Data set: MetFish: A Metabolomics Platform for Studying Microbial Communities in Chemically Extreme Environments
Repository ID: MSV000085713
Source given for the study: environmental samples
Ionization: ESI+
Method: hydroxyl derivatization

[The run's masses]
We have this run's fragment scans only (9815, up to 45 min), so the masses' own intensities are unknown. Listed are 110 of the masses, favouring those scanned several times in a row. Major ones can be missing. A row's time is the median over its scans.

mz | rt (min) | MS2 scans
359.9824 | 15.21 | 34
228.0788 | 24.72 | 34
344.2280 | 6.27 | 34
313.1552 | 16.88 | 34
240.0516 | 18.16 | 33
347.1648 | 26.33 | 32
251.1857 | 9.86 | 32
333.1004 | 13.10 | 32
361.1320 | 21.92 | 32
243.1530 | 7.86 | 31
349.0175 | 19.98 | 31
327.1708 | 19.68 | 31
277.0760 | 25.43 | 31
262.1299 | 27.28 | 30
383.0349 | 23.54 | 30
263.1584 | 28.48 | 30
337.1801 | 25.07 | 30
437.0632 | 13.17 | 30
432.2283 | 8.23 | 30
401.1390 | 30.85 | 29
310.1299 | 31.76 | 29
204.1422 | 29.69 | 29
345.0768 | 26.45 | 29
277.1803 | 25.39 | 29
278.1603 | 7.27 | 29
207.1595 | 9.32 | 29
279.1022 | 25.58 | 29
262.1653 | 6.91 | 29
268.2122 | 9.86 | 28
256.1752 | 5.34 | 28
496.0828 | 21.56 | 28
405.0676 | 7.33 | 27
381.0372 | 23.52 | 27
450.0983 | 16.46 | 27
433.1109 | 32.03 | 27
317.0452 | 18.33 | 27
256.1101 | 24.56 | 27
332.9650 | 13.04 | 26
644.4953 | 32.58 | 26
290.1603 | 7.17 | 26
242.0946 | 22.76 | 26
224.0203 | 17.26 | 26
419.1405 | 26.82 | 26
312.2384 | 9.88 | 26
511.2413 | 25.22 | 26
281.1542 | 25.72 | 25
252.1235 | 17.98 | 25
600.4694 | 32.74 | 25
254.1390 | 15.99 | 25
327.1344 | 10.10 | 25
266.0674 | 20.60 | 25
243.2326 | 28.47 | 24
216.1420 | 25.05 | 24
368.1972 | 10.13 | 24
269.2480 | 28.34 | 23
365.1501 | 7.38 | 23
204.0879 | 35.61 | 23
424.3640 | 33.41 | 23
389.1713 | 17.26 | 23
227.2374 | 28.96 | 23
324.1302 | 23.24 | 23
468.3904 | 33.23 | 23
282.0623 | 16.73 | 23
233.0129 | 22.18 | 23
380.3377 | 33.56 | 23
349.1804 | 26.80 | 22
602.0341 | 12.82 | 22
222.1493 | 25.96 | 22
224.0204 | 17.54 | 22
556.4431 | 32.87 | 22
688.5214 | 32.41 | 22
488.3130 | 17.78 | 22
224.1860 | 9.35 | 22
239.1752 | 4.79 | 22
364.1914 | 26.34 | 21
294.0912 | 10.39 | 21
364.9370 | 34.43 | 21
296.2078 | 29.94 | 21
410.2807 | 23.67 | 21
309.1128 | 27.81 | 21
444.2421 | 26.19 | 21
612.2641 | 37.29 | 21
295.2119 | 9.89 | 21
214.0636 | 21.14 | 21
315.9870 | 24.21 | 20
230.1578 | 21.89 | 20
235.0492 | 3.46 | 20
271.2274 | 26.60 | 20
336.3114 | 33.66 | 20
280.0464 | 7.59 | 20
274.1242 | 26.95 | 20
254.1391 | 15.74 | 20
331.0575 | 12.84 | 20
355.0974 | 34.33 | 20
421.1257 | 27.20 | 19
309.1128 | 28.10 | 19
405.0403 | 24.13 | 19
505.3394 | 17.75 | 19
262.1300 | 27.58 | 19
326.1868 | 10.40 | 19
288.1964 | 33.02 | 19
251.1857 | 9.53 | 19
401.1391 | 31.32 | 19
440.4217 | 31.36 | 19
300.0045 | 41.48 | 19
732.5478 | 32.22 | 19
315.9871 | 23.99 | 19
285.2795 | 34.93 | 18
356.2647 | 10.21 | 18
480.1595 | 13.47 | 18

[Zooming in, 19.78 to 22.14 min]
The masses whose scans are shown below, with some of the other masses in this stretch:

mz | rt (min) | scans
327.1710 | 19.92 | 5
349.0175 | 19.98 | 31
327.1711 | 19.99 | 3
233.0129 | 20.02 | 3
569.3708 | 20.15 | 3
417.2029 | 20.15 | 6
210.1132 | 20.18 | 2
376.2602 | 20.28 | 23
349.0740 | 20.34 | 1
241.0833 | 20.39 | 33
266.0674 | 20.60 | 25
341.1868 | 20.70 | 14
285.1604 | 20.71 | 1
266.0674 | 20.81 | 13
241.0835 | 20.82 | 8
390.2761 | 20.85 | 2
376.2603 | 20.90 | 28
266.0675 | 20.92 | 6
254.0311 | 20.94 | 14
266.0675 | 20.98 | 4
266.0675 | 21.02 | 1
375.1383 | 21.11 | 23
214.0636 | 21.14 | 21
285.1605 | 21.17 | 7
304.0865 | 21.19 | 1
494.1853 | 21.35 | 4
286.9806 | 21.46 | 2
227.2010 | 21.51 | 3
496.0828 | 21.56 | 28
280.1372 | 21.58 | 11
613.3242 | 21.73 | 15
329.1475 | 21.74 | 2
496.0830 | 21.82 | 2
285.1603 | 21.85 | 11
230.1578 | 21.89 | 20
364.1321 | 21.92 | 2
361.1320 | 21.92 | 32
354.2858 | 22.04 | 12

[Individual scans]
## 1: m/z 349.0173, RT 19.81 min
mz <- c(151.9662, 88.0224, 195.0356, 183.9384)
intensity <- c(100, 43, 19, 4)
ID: Ranked ion formulas (unconfirmed): C11H13N2O7S2+, score 0.15.

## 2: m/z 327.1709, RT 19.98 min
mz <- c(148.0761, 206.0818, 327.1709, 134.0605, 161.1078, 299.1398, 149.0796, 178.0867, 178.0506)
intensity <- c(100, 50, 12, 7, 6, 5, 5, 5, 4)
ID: C19H23N2O3+; most likely C19H22N2O3 as [M+H]+. No structure assigned. Likely class: Benzene and substituted derivatives.
Peak assignments:
  327.1709 precursor
  299.1398 C17H19N2O3+ (C2H4 lost)
  206.0818 C11H12NO3+ (C8H11N lost)
  178.0867 C10H12NO2+ (C9H11NO lost)
  178.0506 C9H8NO3+ (C10H15N lost)
  161.1078 C10H13N2+ (C9H10O3 lost)
  148.0761 C9H10NO+ (C10H13NO2 lost)
  134.0605 C8H8NO+ (C11H15NO2 lost)

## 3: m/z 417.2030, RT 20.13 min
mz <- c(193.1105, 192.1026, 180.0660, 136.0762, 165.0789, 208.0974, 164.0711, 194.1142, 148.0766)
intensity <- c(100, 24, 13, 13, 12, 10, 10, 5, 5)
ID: Ranked ion formulas (unconfirmed): C22H29N2O6+, score 0.80. Top candidate: [M+H]+ of C22H28N2O6. Assuming C22H29N2O6+: peaks explained: 208.0974 C11H14NO3+, 192.1026 C11H14NO2+, 180.0660 C9H10NO3+, 164.0711 C9H10NO2+, 148.0766 C9H10NO+, 136.0762 C8H10NO+.

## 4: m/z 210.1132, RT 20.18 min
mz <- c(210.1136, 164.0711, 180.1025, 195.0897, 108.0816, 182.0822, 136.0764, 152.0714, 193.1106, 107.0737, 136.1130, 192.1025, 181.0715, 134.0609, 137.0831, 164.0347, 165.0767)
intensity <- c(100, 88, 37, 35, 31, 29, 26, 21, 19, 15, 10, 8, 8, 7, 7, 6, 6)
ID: C11H16NO3+; most likely C11H15NO3 as [M+H]+. No structure assigned.
Peak assignments:
  210.1136 precursor
  195.0897 C10H13NO3+•
  193.1106 C11H15NO2+•
  192.1025 C11H14NO2+ (H2O lost)
  182.0822 C9H12NO3+ (C2H4 lost)
  180.1025 C10H14NO2+ (CH2O lost)
  164.0711 C9H10NO2+ (C2H6O lost)
  152.0714 C8H10NO2+ (C3H6O lost)
  136.1130 C9H14N+ (C2H2O3 lost)
  136.0764 C8H10NO+ (C3H6O2 lost)
  134.0609 C8H8NO+ (C3H8O2 lost)
  108.0816 C7H10N+ (C4H6O3 lost)
  107.0737 C7H9N+•

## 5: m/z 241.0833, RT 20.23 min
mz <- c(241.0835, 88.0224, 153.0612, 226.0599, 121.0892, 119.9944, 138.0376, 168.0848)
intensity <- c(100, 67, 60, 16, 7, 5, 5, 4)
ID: C11H17N2S2+; most likely C11H16N2S2 as [M+H]+. No structure assigned.
Structure candidates for C11H16N2S2 [M+H]+, most likely first:
  CN(C)C(=S)Sc1ccc(N(C)C)cc1 (in silico): 0.21
  not listed: 0.79
Peak assignments:
  241.0835 precursor
  226.0599 C10H14N2S2+•
  168.0848 C9H14NS+ (C2H3NS lost)
  153.0612 C8H11NS+•
  138.0376 C7H8NS+ (C4H9NS lost)
  119.9944 C3H6NS2+ (C8H11N lost)
  88.0224 C3H6NS+ (C8H11NS lost)

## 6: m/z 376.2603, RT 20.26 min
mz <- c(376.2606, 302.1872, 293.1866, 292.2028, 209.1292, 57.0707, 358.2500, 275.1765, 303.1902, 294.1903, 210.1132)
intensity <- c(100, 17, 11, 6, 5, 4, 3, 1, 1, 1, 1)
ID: Ion formula C21H34N3O3+; adduct and structure open.
Peak assignments:
  376.2606 precursor
  358.2500 C21H32N3O2+ (H2O lost)
  302.1872 C17H24N3O2+ (C4H10O lost)
  292.2028 C16H26N3O2+ (C5H8O lost)
  275.1765 C16H23N2O2+ (C5H11NO lost)
  210.1132 C11H16NO3+ (C10H18N2 lost)
  209.1292 C11H17N2O2+ (C10H17NO lost)
  57.0707 C4H9+

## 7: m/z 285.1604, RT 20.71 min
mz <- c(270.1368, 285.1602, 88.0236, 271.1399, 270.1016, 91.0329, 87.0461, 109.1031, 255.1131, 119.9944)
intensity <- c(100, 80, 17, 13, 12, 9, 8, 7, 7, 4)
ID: Tentative composition C17H21N2O2+. This scan alone may not settle the call.

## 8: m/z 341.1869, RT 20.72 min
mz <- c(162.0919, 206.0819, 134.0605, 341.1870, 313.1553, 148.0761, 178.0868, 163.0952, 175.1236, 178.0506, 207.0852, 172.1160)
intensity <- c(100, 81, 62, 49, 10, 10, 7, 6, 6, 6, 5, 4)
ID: C20H25N2O3+; most likely C20H24N2O3 as [M+H]+. No structure assigned.
Peak assignments:
  341.1870 precursor
  206.0819 C11H12NO3+ (C9H13N lost)
  178.0868 C10H12NO2+ (C10H13NO lost)
  178.0506 C9H8NO3+ (C11H17N lost)
  175.1236 C11H15N2+ (C9H10O3 lost)
  162.0919 C10H12NO+ (C10H13NO2 lost)
  148.0761 C9H10NO+ (C11H15NO2 lost)
  134.0605 C8H8NO+

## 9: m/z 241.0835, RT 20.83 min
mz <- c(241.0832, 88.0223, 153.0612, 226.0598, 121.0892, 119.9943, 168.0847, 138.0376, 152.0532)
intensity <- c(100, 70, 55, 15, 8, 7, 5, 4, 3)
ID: C11H17N2S2+; most likely C11H16N2S2 as [M+H]+. No structure assigned.
Structure candidates for C11H16N2S2 [M+H]+, most likely first:
  CN(C)C(=S)Sc1ccc(N(C)C)cc1 (in silico): 0.21
  not listed: 0.79
Peak assignments:
  241.0832 precursor
  168.0847 C9H14NS+ (C2H3NS lost)
  153.0612 C8H11NS+•
  152.0532 C8H10NS+ (C3H7NS lost)
  138.0376 C7H8NS+ (C4H9NS lost)
  121.0892 C8H11N+•
  119.9943 C3H6NS2+ (C8H11N lost)
  88.0223 C3H6NS+ (C8H11NS lost)

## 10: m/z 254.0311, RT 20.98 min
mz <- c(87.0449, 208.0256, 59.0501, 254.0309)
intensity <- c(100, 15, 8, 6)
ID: C11H12NO2S2+; most likely C11H11NO2S2 as [M+H]+. No structure assigned.
Structure candidates for C11H11NO2S2 [M+H]+, most likely first:
  4-(1,3-benzothiazol-2-ylsulfanyl)butanoic acid, O=C(O)CCCSc1nc2ccccc2s1: 0.08
  O=COCCCSc1nc2ccccc2s1 (in silico): 0.04
  not listed: 0.88
Peak assignments:
  254.0309 precursor
  208.0256 C10H10NS2+ (CH2O2 lost)
  87.0449 C4H7O2+ (C7H5NS2 lost)
  59.0501 C3H7O+ (C8H5NOS2 lost)

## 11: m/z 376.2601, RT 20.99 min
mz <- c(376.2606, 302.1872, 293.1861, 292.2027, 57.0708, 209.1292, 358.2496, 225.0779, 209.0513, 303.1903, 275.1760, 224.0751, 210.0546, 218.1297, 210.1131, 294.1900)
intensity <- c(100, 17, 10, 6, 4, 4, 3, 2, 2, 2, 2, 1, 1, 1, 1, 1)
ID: [M+H]+ of C21H33N3O3, probably CC(C)(C)C(=O)Nc1cc(NC(=O)C(C)(C)C)cc(NC(=O)C(C)(C)C)c1.
Structure candidates for C21H33N3O3 [M+H]+, most likely first:
  CC(C)(C)C(=O)Nc1cc(NC(=O)C(C)(C)C)cc(NC(=O)C(C)(C)C)c1: 0.76
  not listed: 0.24
Peak assignments:
  376.2606 precursor
  302.1872 C17H24N3O2+ (C4H10O lost)
  292.2027 C16H26N3O2+ (piece *Nc1cc(NC(=O)C(C)(C)C)cc(NC(=O)C(C)(C)C)c1)
  218.1297 C12H16N3O+ (C9H18O2 lost)
  210.1131 C11H16NO3+ (C10H18N2 lost)
  209.1292 C11H17N2O2+ (C10H17NO lost)
  57.0708 C4H9+ (piece *C(C)(C)C)

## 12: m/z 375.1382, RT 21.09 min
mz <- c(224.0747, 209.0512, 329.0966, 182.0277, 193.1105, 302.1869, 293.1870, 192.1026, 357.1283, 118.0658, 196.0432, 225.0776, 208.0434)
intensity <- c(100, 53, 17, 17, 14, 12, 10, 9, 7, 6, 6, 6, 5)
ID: C19H23N2O4S+; most likely C19H22N2O4S as [M+H]+. No structure assigned.
Peak assignments:
  357.1283 C19H21N2O3S+ (H2O lost)
  329.0966 C17H17N2O3S+ (C2H6O lost)
  224.0747 C11H14NO2S+ (C8H9NO2 lost)
  209.0512 C10H11NO2S+•
  208.0434 C10H10NO2S+ (C9H13NO2 lost)
  196.0432 C9H10NO2S+ (C10H13NO2 lost)
  193.1105 C11H15NO2+•
  192.1026 C11H14NO2+ (C8H9NO2S lost)
  182.0277 C8H8NO2S+ (C11H15NO2 lost)
  118.0658 C8H8N+

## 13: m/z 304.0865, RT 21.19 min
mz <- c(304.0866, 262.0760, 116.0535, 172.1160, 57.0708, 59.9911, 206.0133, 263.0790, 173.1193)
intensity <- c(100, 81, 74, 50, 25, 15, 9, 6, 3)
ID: Losses from the precursor: C2H2O to 262.0760. Fragments with one fitting formula: 57.0708 C4H9+. Ranked ion formulas (unconfirmed): C12H18NO6S+, score 0.24.

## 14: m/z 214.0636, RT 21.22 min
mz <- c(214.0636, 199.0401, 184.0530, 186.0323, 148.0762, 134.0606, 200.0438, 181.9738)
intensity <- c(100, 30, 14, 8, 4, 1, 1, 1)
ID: Tentative composition C10H13ClNO2+.
Structure candidates for C10H12ClNO2 [M+H]+, most likely first:
  CN(C)c1ccc(C(=O)OCCl)cc1 (in silico): 0.11
  not listed: 0.89
Peak assignments:
  214.0636 precursor
  199.0401 C9H10ClNO2+•
  186.0323 C8H9ClNO2+ (C2H4 lost)
  184.0530 C9H11ClNO+ (CH2O lost)
  148.0762 C9H10NO+ (CH3ClO lost)
  134.0606 C8H8NO+ (C2H5ClO lost)

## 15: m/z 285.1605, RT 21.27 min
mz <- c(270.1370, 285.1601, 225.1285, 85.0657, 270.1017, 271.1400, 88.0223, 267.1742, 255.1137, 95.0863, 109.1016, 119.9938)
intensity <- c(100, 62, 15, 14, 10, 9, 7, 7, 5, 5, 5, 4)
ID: Tentative composition C17H21N2O2+.
Peak assignments:
  285.1601 precursor
  270.1370 C16H18N2O2+•
  255.1137 C15H15N2O2+ (C2H6 lost)
  225.1285 C16H17O+ (CH4N2O lost)
  109.1016 C8H13+ (C9H8N2O2 lost)
  95.0863 C7H11+ (C10H10N2O2 lost)
  85.0657 C5H9O+

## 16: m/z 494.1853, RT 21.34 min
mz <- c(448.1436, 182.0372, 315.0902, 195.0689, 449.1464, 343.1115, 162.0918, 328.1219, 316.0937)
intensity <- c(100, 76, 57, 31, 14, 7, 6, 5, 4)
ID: C27H29ClN3O4+; most likely C27H28ClN3O4 as [M+H]+. No structure assigned.
Peak assignments:
  448.1436 C25H23ClN3O3+ (C2H6O lost)
  328.1219 C18H19ClN3O+ (C9H10O3 lost)
  315.0902 C17H16ClN2O2+ (C10H13NO2 lost)
  195.0689 C10H12ClN2+
  182.0372 C9H9ClNO+
  162.0918 C10H12NO+

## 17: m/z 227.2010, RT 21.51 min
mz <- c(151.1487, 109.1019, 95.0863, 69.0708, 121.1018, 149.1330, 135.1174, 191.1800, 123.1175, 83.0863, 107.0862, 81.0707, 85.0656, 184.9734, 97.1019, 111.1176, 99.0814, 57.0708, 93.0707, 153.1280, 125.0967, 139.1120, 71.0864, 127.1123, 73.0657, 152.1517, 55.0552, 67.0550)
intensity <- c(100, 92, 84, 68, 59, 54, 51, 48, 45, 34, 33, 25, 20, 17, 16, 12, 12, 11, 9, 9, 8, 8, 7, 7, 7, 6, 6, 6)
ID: C14H27O2+; most likely C14H26O2 as [M+H]+. No structure assigned.
Peak assignments:
  191.1800 C14H23+ (2 H2O lost)
  153.1280 C10H17O+ (C4H10O lost)
  151.1487 C11H19+ (C3H8O2 lost)
  149.1330 C11H17+
  139.1120 C9H15O+ (C5H12O lost)
  127.1123 C8H15O+ (C6H12O lost)
  125.0967 C8H13O+ (C6H14O lost)
  123.1175 C9H15+ (C5H12O2 lost)
  121.1018 C9H13+
  111.1176 C8H15+ (C6H12O2 lost)
  109.1019 C8H13+ (C6H14O2 lost)
  107.0862 C8H11+
  99.0814 C6H11O+ (C8H16O lost)
  97.1019 C7H13+ (C7H14O2 lost)
  95.0863 C7H11+ (C7H16O2 lost)
  93.0707 C7H9+
  85.0656 C5H9O+ (C9H18O lost)
  83.0863 C6H11+ (C8H16O2 lost)
  81.0707 C6H9+ (C8H18O2 lost)
  73.0657 C4H9O+ (C10H18O lost)
  71.0864 C5H11+ (C9H16O2 lost)
  69.0708 C5H9+ (C9H18O2 lost)
  67.0550 C5H7+ (C9H20O2 lost)
  57.0708 C4H9+ (C10H18O2 lost)
  55.0552 C4H7+ (C10H20O2 lost)

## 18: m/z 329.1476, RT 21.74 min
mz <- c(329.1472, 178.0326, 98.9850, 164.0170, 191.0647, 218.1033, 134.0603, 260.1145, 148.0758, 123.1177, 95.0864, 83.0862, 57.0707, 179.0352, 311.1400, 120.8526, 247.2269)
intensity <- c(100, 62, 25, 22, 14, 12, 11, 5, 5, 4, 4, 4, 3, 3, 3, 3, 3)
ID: Fragments with one fitting formula: 123.1177 C9H15+, 95.0864 C7H11+, 83.0862 C6H11+, 57.0707 C4H9+.

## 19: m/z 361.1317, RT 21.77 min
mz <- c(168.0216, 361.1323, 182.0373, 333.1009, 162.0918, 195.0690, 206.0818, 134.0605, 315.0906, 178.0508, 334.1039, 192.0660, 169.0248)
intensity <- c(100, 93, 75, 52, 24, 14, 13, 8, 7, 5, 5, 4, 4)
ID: C19H22ClN2O3+; most likely C19H21ClN2O3 as [M+H]+. No structure assigned.
Structure candidates for C19H21ClN2O3 [M+H]+, most likely first:
  CCOC(=O)c1ccc(N(C)C(=O)c2ccc(N(C)C)c(Cl)c2)cc1 (in silico): 0.16
  not listed: 0.84
Peak assignments:
  361.1323 precursor
  333.1009 C17H18ClN2O3+ (C2H4 lost)
  315.0906 C17H16ClN2O2+ (C2H6O lost)
  206.0818 C11H12NO3+ (C8H10ClN lost)
  195.0690 C10H12ClN2+ (C9H10O3 lost)
  192.0660 C10H10NO3+ (C9H12ClN lost)
  182.0373 C9H9ClNO+ (C10H13NO2 lost)
  178.0508 C9H8NO3+ (C10H14ClN lost)
  168.0216 C8H7ClNO+ (C11H15NO2 lost)
  162.0918 C10H12NO+ (C9H10ClNO2 lost)
  134.0605 C8H8NO+

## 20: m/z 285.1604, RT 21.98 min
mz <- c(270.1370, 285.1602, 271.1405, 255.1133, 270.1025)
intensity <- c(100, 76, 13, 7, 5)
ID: C17H21N2O2+; most likely C17H20N2O2 as [M+H]+. No structure assigned.
Peak assignments:
  285.1602 precursor
  270.1370 C16H18N2O2+•

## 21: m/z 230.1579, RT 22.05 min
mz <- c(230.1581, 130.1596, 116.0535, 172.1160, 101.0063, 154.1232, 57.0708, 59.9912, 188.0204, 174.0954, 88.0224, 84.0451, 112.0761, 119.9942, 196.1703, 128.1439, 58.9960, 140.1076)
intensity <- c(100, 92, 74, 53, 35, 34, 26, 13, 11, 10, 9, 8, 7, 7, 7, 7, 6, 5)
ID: C12H24NOS+; most likely C12H23NOS as [M+H]+. No structure assigned.
Structure candidates for C12H23NOS [M+H]+, most likely first:
  CCCCN(CCCC)C(=S)CC(C)=O (in silico): 0.19
  not listed: 0.81
Peak assignments:
  230.1581 precursor
  196.1703 C12H22NO+ (H2S lost)
  174.0954 C8H16NOS+ (C4H8 lost)
  172.1160 C9H18NS+ (C3H6O lost)
  154.1232 C9H16NO+ (C3H8S lost)
  140.1076 C8H14NO+ (C4H10S lost)
  130.1596 C8H20N+ (C4H4OS lost)
  128.1439 C8H18N+ (C4H6OS lost)
  116.0535 C5H10NS+ (C7H14O lost)
  112.0761 C6H10NO+ (C6H14S lost)
  101.0063 C4H5OS+ (C8H19N lost)
  88.0224 C3H6NS+ (C9H18O lost)
  84.0451 C4H6NO+ (C8H18S lost)
  59.9912 CH2NS+ (C11H22O lost)
  58.9960 C2H3S+ (C10H21NO lost)
  57.0708 C4H9+ (C8H15NOS lost)

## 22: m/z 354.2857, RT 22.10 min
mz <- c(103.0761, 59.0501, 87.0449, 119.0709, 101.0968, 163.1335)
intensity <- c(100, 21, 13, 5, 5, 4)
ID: C17H40NO6+; most likely C17H36O6 as [M+NH4]+. No structure assigned. Likely class: Organooxygen compounds.
Structure candidates for C17H36O6 [M+NH4]+, most likely first:
  CCCCOCCOCCOCOCCOCCOCCCC: 0.24
  not listed: 0.76
Peak assignments:
  163.1335 C8H19O3+ (C9H21NO3 lost)
  119.0709 C5H11O3+
  103.0761 C5H11O2+
  101.0968 C6H13O+
  87.0449 C4H7O2+
  59.0501 C3H7O+

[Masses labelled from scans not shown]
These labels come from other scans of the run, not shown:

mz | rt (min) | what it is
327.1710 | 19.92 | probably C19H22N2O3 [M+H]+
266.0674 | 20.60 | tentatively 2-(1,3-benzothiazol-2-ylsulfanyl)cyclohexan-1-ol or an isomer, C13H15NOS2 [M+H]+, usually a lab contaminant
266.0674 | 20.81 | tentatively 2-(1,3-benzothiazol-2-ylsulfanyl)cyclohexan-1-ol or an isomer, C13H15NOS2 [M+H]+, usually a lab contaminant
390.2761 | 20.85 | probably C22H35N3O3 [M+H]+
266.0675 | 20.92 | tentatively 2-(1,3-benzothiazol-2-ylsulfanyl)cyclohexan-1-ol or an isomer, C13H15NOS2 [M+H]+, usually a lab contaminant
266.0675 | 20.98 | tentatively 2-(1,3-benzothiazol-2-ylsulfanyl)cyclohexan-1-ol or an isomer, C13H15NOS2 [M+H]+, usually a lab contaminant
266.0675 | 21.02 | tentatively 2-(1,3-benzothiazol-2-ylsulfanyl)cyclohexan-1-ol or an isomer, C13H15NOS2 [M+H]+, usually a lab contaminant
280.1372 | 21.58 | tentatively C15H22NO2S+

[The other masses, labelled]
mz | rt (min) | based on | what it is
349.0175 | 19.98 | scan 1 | unknown
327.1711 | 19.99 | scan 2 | probably C19H22N2O3 [M+H]+
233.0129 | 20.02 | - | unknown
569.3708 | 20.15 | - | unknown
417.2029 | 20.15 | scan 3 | unknown
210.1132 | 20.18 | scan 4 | probably C11H15NO3 [M+H]+
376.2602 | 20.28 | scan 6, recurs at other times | C21H34N3O3+ (perhaps background, or a peak's tail)
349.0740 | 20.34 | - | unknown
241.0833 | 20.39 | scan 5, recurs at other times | probably C11H16N2S2 [M+H]+ (perhaps background, or a peak's tail)
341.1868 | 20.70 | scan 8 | probably C20H24N2O3 [M+H]+
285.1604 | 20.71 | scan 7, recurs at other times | tentatively C17H21N2O2+ (perhaps background, or a peak's tail)
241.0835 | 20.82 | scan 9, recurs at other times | probably C11H16N2S2 [M+H]+ (perhaps background, or a peak's tail)
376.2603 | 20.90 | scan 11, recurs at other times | likely CC(C)(C)C(=O)Nc1cc(NC(=O)C(C)(C)C)cc(NC(=O)C(C)(C)C)c1, C21H33N3O3 [M+H]+, usually a lab contaminant (perhaps background, or a peak's tail)
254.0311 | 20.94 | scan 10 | probably C11H11NO2S2 [M+H]+
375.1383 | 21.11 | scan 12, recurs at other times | probably C19H22N2O4S [M+H]+ (perhaps background, or a peak's tail)
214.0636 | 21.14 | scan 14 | tentatively C10H13ClNO2+
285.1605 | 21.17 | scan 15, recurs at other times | tentatively C17H21N2O2+ (perhaps background, or a peak's tail)
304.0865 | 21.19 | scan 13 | unknown
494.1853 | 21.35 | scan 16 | probably C27H28ClN3O4 [M+H]+
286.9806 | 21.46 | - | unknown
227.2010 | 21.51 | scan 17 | probably C14H26O2 [M+H]+
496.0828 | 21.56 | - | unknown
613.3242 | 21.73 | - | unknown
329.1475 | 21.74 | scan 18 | unknown
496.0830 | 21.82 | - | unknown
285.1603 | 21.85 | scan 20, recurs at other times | probably C17H20N2O2 [M+H]+ (perhaps background, or a peak's tail)
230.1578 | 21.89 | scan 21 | probably C12H23NOS [M+H]+
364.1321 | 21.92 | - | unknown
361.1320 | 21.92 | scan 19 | probably C19H21ClN2O3 [M+H]+
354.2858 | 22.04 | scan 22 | probably C17H36O6 [M+NH4]+